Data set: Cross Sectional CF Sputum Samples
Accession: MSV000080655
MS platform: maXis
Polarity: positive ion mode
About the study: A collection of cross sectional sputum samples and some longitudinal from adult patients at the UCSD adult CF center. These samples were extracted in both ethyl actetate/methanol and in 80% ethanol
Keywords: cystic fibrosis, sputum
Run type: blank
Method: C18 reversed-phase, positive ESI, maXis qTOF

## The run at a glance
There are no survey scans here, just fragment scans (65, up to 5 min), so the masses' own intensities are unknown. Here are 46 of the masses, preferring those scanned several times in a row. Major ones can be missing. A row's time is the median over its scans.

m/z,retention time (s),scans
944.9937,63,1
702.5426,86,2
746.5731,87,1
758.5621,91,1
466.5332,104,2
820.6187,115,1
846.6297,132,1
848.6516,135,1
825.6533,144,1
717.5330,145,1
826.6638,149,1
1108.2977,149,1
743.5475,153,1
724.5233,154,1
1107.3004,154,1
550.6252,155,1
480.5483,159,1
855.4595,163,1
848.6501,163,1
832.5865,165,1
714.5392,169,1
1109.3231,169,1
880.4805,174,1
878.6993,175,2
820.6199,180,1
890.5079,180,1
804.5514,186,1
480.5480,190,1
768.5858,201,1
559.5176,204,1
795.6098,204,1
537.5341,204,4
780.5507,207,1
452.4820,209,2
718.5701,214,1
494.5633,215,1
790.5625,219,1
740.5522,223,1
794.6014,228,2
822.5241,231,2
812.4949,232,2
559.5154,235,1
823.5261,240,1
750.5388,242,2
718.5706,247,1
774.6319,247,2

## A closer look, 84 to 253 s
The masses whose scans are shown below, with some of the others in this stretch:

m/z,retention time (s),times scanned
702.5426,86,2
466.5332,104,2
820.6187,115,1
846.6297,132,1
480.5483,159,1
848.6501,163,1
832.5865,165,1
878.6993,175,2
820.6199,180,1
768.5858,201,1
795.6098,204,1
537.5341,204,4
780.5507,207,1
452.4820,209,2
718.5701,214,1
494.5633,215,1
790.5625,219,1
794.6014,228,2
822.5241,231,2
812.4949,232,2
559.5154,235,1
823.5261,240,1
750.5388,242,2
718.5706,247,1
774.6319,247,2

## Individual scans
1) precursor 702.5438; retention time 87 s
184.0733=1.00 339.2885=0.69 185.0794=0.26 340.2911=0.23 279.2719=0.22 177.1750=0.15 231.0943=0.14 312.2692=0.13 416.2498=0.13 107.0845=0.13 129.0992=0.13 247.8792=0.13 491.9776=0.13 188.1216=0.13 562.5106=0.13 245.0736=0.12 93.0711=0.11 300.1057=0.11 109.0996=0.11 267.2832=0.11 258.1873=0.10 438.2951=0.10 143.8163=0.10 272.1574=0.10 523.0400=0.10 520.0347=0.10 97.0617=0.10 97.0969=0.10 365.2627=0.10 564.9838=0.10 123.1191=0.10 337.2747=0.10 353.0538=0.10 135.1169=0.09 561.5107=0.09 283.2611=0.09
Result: Ion formula probably C39H77NO7P+.
Fragment ions: 107.0845 = C8H11+ | 135.1169 = C10H15+ | 283.2611 = C18H35O2+ | 312.2692 = C22H34N+ | 337.2747 = C21H37O3+ | 339.2885 = C21H39O3+ | 438.2951 = C21H45NO6P+

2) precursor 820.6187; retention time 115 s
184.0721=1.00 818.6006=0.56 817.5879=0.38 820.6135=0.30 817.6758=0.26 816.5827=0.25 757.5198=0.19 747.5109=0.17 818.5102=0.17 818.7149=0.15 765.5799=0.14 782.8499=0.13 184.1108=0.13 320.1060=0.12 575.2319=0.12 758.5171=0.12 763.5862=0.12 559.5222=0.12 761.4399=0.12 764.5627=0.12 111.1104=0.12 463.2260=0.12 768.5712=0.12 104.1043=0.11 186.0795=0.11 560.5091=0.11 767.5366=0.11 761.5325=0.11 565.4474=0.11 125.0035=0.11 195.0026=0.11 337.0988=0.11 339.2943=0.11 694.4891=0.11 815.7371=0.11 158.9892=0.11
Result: ether phosphatidylcholine; PC O-40:6; C48H86NO7P; [M+H]+.
Fragment ions: 339.2943 = C24H37N+• | 694.4891 = C40H71O7P+• | 763.5862 = C45H82NO6P+• | 764.5627 = C44H79NO7P+ (C4H8 lost) | 765.5799 = C45H82O7P+ (C3H5N lost) | 768.5712 = C47H79NO5P+ | 820.6135 = C48H87NO7P+ (precursor)

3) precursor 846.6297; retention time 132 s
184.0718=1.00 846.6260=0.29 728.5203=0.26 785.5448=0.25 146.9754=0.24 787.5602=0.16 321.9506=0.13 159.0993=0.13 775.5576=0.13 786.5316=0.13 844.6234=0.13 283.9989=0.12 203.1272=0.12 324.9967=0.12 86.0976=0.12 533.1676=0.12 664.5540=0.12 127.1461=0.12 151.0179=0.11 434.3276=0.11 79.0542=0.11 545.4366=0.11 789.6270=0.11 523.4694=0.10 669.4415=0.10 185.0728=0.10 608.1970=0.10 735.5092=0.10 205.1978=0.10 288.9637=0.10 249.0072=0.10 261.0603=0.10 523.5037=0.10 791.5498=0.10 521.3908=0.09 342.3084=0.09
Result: Losses from the precursor: C3H9N to 787.5602. Small ions: 79.0542 C6H7+.

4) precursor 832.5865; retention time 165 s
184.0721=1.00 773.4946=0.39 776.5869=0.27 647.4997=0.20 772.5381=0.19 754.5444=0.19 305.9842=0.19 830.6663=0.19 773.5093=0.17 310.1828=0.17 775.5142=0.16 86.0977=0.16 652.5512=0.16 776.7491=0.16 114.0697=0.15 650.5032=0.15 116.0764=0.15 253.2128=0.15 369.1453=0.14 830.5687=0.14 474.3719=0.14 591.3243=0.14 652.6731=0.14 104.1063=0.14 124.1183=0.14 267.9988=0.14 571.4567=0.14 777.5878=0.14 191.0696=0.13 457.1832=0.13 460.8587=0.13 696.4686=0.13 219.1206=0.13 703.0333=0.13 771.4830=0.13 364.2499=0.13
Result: Ion formula probably C48H83NO8P+.

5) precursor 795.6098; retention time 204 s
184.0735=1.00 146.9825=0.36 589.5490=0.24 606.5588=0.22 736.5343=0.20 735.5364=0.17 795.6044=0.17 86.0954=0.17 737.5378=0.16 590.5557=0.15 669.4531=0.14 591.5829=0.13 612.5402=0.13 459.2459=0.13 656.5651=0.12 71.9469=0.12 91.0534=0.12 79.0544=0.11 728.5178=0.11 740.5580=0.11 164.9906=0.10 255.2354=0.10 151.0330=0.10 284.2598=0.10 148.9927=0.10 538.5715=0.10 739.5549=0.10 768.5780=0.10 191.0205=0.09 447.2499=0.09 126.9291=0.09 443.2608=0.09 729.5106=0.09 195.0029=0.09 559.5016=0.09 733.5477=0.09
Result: Losses from the precursor: C3H9N to 736.5343. Small ions: 86.0954 C5H12N+, 79.0544 C6H7+.

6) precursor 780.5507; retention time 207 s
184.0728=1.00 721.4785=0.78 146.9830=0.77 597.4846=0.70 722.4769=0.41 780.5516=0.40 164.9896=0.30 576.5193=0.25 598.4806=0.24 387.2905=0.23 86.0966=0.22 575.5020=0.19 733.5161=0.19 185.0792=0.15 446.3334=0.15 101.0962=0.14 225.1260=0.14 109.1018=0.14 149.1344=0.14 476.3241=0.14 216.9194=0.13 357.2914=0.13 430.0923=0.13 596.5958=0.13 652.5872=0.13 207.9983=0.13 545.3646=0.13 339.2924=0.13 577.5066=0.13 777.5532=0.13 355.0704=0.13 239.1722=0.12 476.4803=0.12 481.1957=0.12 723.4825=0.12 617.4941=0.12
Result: Ion formula probably C42H80NNaO8P+.
Fragment ions: 86.0966 = C5H12N+ | 101.0962 = C6H13O+ | 109.1018 = C8H13+ | 185.0792 = C7H14NaO4+ | 207.9983 = C3H8NNaO6P+ | 339.2924 = C24H37N+• | 387.2905 = C25H39O3+ | 596.5958 = C38H78NO3+ (C4H2NaO5P lost) | 721.4785 = C39H71NaO8P+ (C3H9N lost) | 722.4769 = C38H70NNaO8P+ (C4H10 lost) | 733.5161 = C41H75NaO7P+ (CH5NO lost) | 780.5516 = C42H80NNaO8P+ (precursor)

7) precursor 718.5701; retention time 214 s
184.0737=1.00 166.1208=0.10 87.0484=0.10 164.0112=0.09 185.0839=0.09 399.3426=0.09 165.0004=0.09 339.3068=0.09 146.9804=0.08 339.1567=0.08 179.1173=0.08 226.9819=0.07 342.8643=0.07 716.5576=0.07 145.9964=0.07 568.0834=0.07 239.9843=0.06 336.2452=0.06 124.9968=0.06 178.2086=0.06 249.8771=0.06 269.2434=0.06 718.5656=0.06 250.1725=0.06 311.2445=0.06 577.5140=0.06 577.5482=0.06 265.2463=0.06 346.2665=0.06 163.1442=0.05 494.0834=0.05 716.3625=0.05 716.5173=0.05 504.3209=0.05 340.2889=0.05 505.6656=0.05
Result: Ion formula probably C40H81NO7P+.
Fragment ions: 164.0112 = C4H7NO4P+ | 339.3068 = C25H39+

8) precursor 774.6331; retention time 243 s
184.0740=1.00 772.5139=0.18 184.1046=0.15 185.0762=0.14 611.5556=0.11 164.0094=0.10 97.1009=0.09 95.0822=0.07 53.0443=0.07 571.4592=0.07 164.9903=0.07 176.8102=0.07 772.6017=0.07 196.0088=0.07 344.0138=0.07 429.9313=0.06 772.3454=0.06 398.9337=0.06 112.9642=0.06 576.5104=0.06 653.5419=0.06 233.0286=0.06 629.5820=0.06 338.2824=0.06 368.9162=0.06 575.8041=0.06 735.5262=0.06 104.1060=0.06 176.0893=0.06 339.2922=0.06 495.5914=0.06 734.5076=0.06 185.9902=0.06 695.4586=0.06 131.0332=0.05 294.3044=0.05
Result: Level 3: PC O-36:1 | C44H88NO7P | [M+H]+.
Fragment ions: 97.1009 = C7H13+ | 104.1060 = C5H14NO+ | 131.0332 = C5H7O4+ | 576.5104 = C33H71NO4P+ (C11H18O3 lost)

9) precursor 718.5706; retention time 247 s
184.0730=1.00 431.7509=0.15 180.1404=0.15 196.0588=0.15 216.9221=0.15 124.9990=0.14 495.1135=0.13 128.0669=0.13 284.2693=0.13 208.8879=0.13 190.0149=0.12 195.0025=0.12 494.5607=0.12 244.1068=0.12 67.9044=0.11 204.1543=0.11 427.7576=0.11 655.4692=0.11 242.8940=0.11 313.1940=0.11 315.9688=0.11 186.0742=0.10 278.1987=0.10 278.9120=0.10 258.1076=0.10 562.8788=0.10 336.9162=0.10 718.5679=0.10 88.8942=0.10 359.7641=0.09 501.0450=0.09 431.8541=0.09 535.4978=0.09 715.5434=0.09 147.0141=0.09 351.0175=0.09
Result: [M+H]+ of PC O-32:1, C40H80NO7P (rule-based lipid annotation).
Fragment ions: 124.9990 = C2H6O4P+ | 718.5679 = C40H81NO7P+ (precursor)

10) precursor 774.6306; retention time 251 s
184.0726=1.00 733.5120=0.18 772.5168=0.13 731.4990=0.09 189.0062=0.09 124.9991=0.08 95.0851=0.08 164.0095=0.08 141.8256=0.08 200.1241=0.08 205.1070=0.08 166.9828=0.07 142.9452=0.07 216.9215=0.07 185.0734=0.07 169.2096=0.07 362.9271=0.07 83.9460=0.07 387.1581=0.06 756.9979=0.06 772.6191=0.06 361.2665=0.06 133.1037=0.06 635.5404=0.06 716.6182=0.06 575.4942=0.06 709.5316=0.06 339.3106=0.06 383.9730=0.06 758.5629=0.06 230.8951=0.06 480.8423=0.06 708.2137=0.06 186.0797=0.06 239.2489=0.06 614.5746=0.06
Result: Tentatively the lipid PC O-36:1 (C44H88NO7P, [M+H]+). A better scan would help confirm this.
Fragment ions: 95.0851 = C7H11+ | 124.9991 = C2H6O4P+ | 635.5404 = C36H76O6P+ (C8H13NO lost)

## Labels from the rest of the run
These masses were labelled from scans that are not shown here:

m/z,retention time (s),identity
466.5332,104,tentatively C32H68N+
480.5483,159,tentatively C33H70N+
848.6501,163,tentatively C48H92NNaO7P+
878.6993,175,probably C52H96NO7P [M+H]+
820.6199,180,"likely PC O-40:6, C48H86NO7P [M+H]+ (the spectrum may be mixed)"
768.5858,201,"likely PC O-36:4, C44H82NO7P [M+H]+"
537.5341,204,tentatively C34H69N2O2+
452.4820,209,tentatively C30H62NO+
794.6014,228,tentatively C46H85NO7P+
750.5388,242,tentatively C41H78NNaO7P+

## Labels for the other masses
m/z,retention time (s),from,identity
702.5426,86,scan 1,tentatively C39H77NO7P+
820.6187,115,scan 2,"PC O-40:6, C48H86NO7P [M+H]+"
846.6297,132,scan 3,not assigned
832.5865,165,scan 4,tentatively C48H83NO8P+
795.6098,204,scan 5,not assigned
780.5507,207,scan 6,tentatively C42H80NNaO8P+
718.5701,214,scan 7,tentatively C40H81NO7P+
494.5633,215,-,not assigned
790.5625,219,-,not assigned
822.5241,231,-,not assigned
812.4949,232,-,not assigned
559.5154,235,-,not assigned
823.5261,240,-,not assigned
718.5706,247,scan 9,"PC O-32:1, C40H80NO7P [M+H]+"
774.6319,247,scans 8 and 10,"PC O-36:1, C44H88NO7P [M+H]+"